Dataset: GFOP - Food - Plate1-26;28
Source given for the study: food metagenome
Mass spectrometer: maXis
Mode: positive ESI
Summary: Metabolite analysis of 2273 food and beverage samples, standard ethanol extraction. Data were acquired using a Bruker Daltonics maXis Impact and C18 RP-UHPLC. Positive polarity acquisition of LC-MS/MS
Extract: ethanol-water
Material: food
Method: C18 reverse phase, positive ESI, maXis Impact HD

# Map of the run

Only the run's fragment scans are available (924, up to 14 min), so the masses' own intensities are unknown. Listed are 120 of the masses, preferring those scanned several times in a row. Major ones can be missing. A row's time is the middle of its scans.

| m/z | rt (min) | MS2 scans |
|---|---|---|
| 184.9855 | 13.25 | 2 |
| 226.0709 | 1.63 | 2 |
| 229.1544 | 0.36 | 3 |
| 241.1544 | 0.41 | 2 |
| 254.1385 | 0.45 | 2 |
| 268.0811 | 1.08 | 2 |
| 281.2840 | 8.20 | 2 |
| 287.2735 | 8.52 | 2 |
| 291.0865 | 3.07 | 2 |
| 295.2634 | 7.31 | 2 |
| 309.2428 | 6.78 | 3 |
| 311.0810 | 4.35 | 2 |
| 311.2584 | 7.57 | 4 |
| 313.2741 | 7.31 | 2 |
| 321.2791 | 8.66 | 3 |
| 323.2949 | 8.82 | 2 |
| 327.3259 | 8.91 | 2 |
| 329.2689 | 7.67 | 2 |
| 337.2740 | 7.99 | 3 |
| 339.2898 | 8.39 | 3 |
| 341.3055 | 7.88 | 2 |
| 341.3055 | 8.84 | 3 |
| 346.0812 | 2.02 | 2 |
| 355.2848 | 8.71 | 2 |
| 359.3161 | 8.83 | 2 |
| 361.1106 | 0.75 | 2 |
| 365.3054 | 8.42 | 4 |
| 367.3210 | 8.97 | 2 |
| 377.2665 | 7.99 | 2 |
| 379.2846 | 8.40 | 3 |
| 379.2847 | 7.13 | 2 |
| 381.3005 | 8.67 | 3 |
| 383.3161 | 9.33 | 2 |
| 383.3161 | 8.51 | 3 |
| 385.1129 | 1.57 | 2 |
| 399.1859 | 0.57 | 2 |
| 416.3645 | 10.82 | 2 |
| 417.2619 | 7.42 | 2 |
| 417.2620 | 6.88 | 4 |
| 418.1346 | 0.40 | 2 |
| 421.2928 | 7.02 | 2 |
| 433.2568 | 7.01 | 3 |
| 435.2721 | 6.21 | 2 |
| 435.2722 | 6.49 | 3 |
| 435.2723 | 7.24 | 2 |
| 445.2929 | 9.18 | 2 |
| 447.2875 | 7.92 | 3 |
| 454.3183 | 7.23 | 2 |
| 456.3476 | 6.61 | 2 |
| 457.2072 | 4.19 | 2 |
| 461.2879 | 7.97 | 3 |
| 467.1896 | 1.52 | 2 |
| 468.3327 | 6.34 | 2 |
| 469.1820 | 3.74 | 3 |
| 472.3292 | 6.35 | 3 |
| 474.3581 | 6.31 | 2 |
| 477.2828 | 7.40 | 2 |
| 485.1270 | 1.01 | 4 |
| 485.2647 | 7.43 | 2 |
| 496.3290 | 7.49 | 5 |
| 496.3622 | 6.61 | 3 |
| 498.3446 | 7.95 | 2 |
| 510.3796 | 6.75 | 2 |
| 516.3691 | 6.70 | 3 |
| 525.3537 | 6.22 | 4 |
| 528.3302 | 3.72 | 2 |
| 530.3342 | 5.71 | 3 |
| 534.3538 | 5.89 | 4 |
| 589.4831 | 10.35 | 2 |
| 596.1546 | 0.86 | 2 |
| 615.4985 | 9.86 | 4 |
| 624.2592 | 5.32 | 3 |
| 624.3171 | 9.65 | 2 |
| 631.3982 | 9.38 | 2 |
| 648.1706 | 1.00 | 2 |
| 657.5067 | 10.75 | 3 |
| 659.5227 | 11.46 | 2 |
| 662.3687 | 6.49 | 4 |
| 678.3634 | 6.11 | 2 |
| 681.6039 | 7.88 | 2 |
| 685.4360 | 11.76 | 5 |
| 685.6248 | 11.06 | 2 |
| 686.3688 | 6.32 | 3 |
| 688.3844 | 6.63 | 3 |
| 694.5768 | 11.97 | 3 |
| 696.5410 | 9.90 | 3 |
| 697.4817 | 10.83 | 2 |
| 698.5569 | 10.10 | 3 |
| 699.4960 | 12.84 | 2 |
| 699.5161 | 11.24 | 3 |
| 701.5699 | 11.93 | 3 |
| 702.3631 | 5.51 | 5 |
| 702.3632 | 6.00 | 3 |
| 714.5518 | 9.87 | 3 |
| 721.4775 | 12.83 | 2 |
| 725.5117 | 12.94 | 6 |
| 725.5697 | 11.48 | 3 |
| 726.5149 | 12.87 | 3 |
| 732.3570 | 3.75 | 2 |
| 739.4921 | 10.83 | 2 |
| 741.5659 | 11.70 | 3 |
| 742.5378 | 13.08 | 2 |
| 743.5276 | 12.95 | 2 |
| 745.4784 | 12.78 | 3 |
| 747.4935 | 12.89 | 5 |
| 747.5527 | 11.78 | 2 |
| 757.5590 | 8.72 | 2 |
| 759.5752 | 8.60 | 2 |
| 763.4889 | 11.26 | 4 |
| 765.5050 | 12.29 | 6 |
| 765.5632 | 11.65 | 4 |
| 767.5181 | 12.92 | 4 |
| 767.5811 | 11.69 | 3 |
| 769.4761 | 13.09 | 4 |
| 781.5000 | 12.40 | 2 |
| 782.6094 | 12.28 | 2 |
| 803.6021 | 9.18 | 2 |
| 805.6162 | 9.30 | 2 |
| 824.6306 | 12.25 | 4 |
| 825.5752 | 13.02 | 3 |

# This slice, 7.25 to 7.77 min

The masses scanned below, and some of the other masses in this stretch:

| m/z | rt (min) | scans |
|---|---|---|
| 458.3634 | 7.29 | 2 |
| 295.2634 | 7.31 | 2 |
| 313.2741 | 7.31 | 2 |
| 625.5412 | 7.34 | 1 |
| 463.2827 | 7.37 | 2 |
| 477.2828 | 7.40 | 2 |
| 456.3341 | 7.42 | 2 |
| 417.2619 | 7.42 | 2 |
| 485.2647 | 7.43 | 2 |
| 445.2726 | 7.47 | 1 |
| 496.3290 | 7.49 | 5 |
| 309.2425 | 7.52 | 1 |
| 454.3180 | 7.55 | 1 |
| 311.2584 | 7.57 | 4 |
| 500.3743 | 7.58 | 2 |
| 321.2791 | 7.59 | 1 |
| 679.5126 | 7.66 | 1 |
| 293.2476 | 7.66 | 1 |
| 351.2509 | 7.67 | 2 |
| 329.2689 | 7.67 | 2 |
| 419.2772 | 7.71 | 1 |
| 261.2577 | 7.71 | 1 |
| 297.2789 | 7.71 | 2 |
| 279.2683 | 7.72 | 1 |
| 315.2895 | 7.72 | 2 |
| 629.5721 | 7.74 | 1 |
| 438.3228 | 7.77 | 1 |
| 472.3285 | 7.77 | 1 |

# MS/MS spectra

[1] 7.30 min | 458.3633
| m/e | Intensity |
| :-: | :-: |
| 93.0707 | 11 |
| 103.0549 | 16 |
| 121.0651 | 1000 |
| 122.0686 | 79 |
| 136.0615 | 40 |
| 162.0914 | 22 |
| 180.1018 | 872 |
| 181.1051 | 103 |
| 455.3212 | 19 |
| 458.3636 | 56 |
Fragment formulas: 180.1018 C10H14NO2+, 121.0651 C8H9O+. Formula C29H47NO3 ([M+H]+), rings plus double bonds: 7. No structure assigned.

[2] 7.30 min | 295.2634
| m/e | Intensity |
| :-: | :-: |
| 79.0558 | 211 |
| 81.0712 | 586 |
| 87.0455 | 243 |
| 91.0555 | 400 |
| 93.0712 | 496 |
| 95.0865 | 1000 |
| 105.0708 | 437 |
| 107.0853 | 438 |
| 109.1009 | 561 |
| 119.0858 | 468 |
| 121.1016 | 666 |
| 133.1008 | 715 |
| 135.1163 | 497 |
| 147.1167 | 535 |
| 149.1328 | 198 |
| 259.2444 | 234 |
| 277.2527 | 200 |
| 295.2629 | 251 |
Neutral losses: H2O to 277.2527. Ion formula probably C19H35O2+. The call may need more than this one scan. Confidence 0.62.

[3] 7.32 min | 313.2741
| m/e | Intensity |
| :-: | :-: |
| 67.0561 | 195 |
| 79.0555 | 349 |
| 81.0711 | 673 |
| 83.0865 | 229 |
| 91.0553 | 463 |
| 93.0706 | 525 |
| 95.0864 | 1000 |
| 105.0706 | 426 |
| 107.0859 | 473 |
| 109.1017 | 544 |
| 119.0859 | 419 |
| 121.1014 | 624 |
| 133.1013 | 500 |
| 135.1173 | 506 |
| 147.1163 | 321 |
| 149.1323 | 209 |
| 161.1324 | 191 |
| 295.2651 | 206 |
The ion is C19H37O3+. Another ion of the same compound would help confirm this. Confidence 0.96.

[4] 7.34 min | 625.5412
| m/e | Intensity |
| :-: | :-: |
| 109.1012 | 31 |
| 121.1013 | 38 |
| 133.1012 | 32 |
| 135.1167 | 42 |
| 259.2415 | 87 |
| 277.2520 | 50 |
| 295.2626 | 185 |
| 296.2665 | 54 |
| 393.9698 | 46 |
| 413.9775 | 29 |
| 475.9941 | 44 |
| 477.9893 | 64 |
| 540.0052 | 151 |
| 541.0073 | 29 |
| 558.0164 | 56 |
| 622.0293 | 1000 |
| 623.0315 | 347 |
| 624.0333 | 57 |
The ion is C38H73O6+. A better scan would help confirm this. Much of the strong signal is not assigned to this ion.

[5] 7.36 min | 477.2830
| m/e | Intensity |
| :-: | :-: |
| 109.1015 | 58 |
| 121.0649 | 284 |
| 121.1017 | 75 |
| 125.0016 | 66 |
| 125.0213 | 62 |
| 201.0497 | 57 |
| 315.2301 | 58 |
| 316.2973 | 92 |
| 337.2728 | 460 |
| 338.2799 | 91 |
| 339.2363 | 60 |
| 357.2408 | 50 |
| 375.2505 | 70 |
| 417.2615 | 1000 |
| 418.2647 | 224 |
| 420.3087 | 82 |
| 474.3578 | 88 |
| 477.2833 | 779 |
Peaks explained: 417.2615 C23H38NaO5+, 337.2728 C19H38NaO3+, 121.0649 C8H9O+. C25H42NaO7+; most likely C25H42O7 as [M+Na]+. No structure assigned. Confidence 0.93.
Candidates for C25H42O7 [M+Na]+, with the chance of each:
  COC1CCC(C)(OC(C)=O)C2OC(CC1(C)O)C1C2C(C(C)C)CCC1(C)OC(C)=O 0.12
  none of these 0.88

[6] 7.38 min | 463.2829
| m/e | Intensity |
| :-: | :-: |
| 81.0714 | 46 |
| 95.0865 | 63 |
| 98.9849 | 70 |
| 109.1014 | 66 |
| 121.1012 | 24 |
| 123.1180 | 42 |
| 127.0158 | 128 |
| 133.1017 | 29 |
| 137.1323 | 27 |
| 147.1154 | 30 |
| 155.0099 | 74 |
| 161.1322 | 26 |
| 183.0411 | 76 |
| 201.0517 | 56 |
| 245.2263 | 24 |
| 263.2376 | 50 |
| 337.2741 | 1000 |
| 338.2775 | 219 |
Fragments: 337.2741 C21H37O3+, 183.0411 C5H12O5P+, 155.0099 C3H8O5P+, 127.0158 C2H8O4P+, 109.1014 C8H13+, 98.9849 H4O4P+. Tentatively CCCCCC=CCC=CCCCCCCCC(=O)OCC(O)COP(=O)(O)OCC or a related isomer (C23H43O7P, [M+H]+). Confidence 0.53. Likely class: Glycerophospholipids.
Candidates for C23H43O7P [M+H]+, with the chance of each:
  CCCCCC=CCC=CCCCCCCCC(=O)OCC(O)COP(=O)(O)OCC 0.41
  CCCCCC=CCC=CCCCCCCCC(=O)OC(CO)COP(=O)(O)OCC (in silico) 0.05
  none of these 0.54

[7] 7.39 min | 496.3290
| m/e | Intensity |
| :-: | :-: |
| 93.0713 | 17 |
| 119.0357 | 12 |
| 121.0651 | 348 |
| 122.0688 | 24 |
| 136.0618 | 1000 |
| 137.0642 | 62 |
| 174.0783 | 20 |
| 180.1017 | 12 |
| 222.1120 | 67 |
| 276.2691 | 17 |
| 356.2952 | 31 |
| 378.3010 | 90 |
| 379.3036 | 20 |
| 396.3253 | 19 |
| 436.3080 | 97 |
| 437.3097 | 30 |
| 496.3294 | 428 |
Fragments with one fitting formula: 136.0618 C5H6N5+, 121.0651 C8H9O+. No confident formula. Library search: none.

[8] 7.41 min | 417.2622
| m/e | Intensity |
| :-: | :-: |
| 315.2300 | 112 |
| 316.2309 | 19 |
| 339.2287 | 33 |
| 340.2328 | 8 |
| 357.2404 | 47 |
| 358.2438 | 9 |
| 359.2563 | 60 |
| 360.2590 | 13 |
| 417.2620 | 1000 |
Fragment formulas: 359.2563 C21H36NaO3+, 357.2404 C21H34NaO3+, 315.2300 C19H32NaO2+. C23H38NaO5+; most likely C23H38O5 as [M+Na]+. No structure assigned. Confidence 0.96.

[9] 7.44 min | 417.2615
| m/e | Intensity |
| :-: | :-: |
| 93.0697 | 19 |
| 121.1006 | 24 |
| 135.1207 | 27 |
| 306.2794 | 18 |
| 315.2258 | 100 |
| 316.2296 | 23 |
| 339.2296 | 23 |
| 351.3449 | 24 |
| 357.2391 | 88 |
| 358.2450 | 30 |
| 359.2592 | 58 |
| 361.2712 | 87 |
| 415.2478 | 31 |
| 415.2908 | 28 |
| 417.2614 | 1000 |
Assigned product ions: 361.2712 C21H38NaO3+, 359.2592 C23H35O3+. Ion formula probably C23H38NaO5+.

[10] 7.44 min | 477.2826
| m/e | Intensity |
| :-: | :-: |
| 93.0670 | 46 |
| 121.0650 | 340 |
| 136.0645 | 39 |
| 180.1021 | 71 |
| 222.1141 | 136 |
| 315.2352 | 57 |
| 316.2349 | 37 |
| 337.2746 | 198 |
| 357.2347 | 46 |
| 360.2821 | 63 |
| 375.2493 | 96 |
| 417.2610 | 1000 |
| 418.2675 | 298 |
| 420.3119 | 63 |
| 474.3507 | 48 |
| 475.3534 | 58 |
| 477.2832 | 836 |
Neutral losses: C2H4O2 to 417.2610. Fragments with one fitting formula: 121.0650 C8H9O+. No confident formula. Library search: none.

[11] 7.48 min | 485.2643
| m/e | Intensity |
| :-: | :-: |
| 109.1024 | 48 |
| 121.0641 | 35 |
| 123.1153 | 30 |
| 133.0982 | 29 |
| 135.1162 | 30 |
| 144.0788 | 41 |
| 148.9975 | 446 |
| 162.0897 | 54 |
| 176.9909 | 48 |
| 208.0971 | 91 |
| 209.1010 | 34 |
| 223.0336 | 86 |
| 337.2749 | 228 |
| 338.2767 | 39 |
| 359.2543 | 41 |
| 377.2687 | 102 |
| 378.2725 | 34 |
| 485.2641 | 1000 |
Appears at about the same time as scan 6, and together they fit one molecule, C23H43O7P, as [M+H]+ there and [M+Na]+ here. Tentatively CCCCCC=CCC=CCCCCCCCC(=O)OCC(O)COP(=O)(O)OCC or a related isomer (C23H43O7P, [M+Na]+). Confidence 0.52. Likely class: Glycerophospholipids.
Candidates for C23H43O7P [M+Na]+, with the chance of each:
  CCCCCC=CCC=CCCCCCCCC(=O)OCC(O)COP(=O)(O)OCC 0.35
  CCCCCC=CCC=CCCCCCCCC(=O)OCC(O)COP(=O)(OC)OC (in silico) 0.07
  none of these 0.58

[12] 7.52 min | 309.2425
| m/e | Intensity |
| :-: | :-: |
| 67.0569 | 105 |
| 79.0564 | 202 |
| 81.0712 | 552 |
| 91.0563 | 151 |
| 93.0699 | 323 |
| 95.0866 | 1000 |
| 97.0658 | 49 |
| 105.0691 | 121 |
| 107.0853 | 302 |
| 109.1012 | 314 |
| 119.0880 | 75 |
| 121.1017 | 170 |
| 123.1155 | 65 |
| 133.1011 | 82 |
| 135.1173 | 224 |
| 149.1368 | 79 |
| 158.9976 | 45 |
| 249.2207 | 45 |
The ion is C19H33O3+. A better scan would help confirm this. Confidence 0.98.

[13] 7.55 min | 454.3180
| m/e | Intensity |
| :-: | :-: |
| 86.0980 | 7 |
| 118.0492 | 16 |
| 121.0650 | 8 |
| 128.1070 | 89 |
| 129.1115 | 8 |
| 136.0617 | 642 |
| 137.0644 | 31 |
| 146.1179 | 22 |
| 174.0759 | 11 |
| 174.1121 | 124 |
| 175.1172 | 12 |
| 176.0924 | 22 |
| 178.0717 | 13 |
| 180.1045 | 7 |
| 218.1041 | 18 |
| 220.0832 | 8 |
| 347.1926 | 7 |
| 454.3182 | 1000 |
Ion formula probably C25H44NO6+. A better scan would help confirm this. Confidence 0.52.

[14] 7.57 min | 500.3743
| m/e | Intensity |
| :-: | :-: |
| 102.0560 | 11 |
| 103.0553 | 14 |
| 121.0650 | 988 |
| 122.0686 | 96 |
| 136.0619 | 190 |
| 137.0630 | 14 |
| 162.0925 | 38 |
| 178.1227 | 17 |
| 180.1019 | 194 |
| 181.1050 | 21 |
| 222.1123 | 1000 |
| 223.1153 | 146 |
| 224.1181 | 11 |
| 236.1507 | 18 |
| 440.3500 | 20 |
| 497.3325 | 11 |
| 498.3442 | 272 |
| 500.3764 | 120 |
Fragments with one fitting formula: 136.0619 C5H6N5+, 121.0650 C8H9O+. No confident formula. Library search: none.

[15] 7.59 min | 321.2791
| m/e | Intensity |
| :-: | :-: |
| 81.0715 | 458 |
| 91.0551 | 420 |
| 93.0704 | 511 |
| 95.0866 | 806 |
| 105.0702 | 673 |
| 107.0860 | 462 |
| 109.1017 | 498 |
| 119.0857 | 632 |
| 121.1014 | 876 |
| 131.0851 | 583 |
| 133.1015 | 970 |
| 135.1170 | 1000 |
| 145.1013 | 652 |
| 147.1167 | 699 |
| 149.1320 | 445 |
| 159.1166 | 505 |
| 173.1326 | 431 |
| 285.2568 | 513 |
Peaks explained: 135.1170 C10H15+, 133.1015 C10H13+, 121.1014 C9H13+, 95.0866 C7H11+. C21H37O2+; most likely C21H36O2 as [M+H]+. No structure assigned. Confidence 0.73.
Candidates for C21H36O2 [M+H]+, with the chance of each:
  pregnanediol, CC(O)C1CCC2C3CCC4CC(O)CCC4(C)C3CCC12C 0.28
  bolasterone m, CC1CC2CC(O)CCC2(C)C2CCC3(C)C(CCC3(C)O)C12 0.05
  none of these 0.67

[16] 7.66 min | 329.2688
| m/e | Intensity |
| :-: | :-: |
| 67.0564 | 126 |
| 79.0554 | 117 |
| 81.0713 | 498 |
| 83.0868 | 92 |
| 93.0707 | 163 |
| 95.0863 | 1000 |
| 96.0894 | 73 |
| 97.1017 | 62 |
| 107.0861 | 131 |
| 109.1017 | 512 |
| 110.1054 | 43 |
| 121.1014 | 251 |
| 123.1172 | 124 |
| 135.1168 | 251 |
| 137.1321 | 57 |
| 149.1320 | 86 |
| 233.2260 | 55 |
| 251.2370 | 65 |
Fragment formulas: 135.1168 C10H15+, 121.1014 C9H13+, 109.1017 C8H13+, 107.0861 C8H11+, 95.0863 C7H11+, 93.0707 C7H9+. Tentatively Avocadene 1-acetate, C=CCCCCCCCCCCCC(O)CC(O)COC(C)=O or a related isomer (C19H36O4, [M+H]+). Confidence 0.67. Likely class: Fatty Acyls.

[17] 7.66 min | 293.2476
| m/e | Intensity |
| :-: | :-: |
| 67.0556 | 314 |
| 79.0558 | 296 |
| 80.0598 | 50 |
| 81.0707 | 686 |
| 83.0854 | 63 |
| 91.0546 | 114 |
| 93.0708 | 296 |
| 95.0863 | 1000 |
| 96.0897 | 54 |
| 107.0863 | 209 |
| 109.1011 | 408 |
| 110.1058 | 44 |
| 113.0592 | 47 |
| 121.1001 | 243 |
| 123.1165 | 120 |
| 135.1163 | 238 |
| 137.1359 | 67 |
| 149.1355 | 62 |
Elutes with scan 16, and the two masses fit one molecule, C19H36O4, as [M+H]+ there and [M+H-2H2O]+ here. From this scan alone: Fragments: 95.0863 C7H11+, 81.0707 C6H9+. A weak lead: FA 18:3 methyl ester, C19H32O2, [M+H]+. Confidence 0.57.

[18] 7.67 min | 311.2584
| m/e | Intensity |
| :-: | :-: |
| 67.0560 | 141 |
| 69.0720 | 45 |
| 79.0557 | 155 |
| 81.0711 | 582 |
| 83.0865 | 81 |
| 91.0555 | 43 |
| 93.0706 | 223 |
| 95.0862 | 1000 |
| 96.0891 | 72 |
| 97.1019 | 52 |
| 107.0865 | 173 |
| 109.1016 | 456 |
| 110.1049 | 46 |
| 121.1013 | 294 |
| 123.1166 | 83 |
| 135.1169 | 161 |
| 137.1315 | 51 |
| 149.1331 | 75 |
Fragment formulas: 121.1013 C9H13+, 109.1016 C8H13+, 95.0862 C7H11+. The ion is C19H35O3+. Confidence 1.00. Likely class: Fatty Acyls.

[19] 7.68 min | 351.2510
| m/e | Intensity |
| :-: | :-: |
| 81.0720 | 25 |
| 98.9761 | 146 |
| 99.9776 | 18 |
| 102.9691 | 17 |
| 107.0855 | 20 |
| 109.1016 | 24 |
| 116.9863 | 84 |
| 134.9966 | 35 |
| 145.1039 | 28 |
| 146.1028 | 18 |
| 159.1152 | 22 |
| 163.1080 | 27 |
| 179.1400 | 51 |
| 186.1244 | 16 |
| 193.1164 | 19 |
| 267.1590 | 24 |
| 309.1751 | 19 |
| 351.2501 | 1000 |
Appears at about the same time as scan 16, and together they fit one molecule, C19H36O4, as [M+H]+ there and [M+Na]+ here. The ion is then C19H36NaO4+.

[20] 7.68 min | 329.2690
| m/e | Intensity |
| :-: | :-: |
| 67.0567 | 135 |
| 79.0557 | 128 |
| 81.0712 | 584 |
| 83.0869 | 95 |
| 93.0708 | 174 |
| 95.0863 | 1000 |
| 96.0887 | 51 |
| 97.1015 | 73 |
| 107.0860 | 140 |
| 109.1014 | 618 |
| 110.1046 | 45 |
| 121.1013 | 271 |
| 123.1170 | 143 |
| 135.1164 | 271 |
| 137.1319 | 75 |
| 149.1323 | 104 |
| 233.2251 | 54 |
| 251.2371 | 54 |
Assigned product ions: 135.1164 C10H15+, 121.1013 C9H13+, 109.1014 C8H13+, 95.0863 C7H11+. Tentatively Avocadene 1-acetate, C=CCCCCCCCCCCCC(O)CC(O)COC(C)=O or a related isomer (C19H36O4, [M+H]+). Confidence 0.67.

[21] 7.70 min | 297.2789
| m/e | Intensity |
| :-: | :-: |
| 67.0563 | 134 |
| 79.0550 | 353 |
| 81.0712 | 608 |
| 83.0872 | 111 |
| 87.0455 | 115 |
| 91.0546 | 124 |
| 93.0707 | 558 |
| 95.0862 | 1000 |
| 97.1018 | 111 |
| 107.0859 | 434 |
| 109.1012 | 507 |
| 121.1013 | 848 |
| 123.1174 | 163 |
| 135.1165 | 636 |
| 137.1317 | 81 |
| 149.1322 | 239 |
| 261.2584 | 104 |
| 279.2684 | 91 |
The ion is C19H37O2+. Confidence 1.00.

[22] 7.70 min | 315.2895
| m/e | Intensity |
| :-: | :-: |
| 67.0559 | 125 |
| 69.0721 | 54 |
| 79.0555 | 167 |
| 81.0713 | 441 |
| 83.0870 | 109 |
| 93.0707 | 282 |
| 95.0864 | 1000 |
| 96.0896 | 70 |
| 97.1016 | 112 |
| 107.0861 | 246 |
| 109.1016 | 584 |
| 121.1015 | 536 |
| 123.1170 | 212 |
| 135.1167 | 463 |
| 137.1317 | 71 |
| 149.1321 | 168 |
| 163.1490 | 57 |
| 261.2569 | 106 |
Fragment formulas: 109.1016 C8H13+, 95.0864 C7H11+. C19H39O3+; most likely C19H38O3 as [M+H]+. No structure assigned. Confidence 0.95.

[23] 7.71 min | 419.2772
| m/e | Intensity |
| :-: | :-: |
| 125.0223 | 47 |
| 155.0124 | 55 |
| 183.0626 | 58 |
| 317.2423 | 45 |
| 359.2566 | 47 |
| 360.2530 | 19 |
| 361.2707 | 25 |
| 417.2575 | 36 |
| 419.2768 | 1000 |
Neutral losses: C2H4O2 to 359.2566. The ion is C23H40NaO5+. Another ion of the same compound would help confirm this.

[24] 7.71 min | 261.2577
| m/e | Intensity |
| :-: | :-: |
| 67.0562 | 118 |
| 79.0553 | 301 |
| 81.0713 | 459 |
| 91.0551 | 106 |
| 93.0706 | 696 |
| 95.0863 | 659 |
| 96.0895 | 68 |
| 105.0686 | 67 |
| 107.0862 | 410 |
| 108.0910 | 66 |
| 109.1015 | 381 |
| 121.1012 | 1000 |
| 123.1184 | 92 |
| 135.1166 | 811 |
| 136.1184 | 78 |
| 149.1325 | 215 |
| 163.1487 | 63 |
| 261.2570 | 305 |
The ion is C19H33+. Confidence 1.00.

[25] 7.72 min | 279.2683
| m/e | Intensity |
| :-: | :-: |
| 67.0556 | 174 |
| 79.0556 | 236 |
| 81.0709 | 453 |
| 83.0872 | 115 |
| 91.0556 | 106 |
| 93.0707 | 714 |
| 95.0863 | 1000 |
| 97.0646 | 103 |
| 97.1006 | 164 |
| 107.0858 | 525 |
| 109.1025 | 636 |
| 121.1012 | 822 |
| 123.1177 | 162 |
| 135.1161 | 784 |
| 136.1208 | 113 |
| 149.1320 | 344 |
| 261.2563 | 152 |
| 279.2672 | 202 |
Elutes with scan 22, and together they fit one molecule, C19H38O3, as [M+H]+ there and [M+H-2H2O]+ here. That would make the ion C19H35O+.

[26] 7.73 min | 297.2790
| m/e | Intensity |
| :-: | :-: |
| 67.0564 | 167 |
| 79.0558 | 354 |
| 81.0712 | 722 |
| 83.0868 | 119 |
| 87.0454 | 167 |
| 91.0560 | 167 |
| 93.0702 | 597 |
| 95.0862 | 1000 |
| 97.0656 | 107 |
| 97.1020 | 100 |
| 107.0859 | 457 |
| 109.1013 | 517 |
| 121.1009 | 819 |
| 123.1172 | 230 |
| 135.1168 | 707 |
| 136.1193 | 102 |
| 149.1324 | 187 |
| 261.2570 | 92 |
Elutes with scan 22, and together they fit one molecule, C19H38O3, as [M+H]+ there and [M+H-H2O]+ here. The ion is then C19H37O2+.

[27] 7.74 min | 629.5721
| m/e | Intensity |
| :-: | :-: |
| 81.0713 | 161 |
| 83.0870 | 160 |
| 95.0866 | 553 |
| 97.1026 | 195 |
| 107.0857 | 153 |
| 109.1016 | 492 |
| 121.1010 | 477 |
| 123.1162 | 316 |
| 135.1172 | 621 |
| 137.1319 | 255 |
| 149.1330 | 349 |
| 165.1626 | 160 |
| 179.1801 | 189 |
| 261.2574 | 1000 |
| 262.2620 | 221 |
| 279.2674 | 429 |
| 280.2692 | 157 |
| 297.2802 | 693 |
Appears at about the same time as scan 22, and together they fit one molecule, C19H38O3, as [M+H]+ there and [2M+H]+ here. From this scan alone: Candidate ion formulas, none certain: C38H77O6+, score 0.63. If right, neutral C38H76O6, [M+H]+. Under C38H77O6+: fragments: 297.2802 C19H37O2+, 261.2574 C19H33+, 135.1172 C10H15+, 121.1010 C9H13+, 109.1016 C8H13+, 95.0866 C7H11+. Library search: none.

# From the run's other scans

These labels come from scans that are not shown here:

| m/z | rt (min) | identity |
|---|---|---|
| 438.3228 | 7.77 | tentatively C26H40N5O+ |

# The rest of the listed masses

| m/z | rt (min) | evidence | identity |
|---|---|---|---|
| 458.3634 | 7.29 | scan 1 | probably C29H47NO3 [M+H]+ |
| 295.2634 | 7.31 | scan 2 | tentatively C19H35O2+ |
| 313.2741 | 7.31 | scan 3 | probably C19H37O3+ |
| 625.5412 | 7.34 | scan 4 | probably C38H73O6+ (the spectrum may be mixed) |
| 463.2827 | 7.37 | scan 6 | tentatively CCCCCC=CCC=CCCCCCCCC(=O)OCC(O)COP(=O)(O)OCC or an isomer, C23H43O7P [M+H]+ |
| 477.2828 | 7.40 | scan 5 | probably C25H42O7 [M+Na]+ |
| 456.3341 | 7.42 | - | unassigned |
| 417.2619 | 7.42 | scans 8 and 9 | probably C23H38O5 [M+Na]+ |
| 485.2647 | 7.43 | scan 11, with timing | probably [M+Na]+ of the molecule that gives 463.2827 (tentatively CCCCCC=CCC=CCCCCCCCC(=O)OCC(O)COP(=O)(O)OCC or an isomer) |
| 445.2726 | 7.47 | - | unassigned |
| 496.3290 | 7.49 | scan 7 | unassigned |
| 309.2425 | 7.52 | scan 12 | probably C19H33O3+ |
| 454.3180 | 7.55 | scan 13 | tentatively C25H44NO6+ |
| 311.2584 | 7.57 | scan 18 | C19H35O3+ |
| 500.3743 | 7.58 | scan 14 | unassigned |
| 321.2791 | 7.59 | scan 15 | probably C21H36O2 [M+H]+ |
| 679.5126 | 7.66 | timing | probably [2M+Na]+ of the molecule that gives 329.2689 (tentatively Avocadene 1-acetate or an isomer) |
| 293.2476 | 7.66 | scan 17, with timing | tentatively FA 18:3 methyl ester, C19H32O2 [M+H]+, though it may just be [M+H-2H2O]+ of the molecule that gives 329.2689 (tentatively Avocadene 1-acetate or an isomer) |
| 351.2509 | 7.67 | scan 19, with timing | probably [M+Na]+ of the molecule that gives 329.2689 (tentatively Avocadene 1-acetate or an isomer) |
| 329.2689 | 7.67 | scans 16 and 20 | tentatively Avocadene 1-acetate or an isomer, C19H36O4 [M+H]+ |
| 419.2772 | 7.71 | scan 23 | probably C23H40NaO5+ |
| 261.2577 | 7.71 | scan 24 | C19H33+ |
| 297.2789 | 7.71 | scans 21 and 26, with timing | probably [M+H-H2O]+ of the molecule that gives 315.2895 (C19H38O3) |
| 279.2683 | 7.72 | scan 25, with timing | probably [M+H-2H2O]+ of the molecule that gives 315.2895 (C19H38O3) |
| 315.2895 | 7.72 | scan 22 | probably C19H38O3 [M+H]+ |
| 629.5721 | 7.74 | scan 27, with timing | probably [2M+H]+ of the molecule that gives 315.2895 (C19H38O3) |
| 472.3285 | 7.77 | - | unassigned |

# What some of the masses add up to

- At 7.37 min, 2 masses probably come from one molecule, tentatively CCCCCC=CCC=CCCCCCCCC(=O)OCC(O)COP(=O)(O)OCC or an isomer (C23H43O7P): 463.2827 [M+H]+ and 485.2647 [M+Na]+.
- At 7.67 min, 3 masses probably come from one molecule, tentatively Avocadene 1-acetate or an isomer (C19H36O4): 329.2689 [M+H]+, 351.2509 [M+Na]+ and 679.5126 [2M+Na]+.
- At 7.72 min, 4 masses probably come from one molecule, C19H38O3: 315.2895 [M+H]+, 297.2789 [M+H-H2O]+, 279.2683 [M+H-2H2O]+ and 629.5721 [2M+H]+.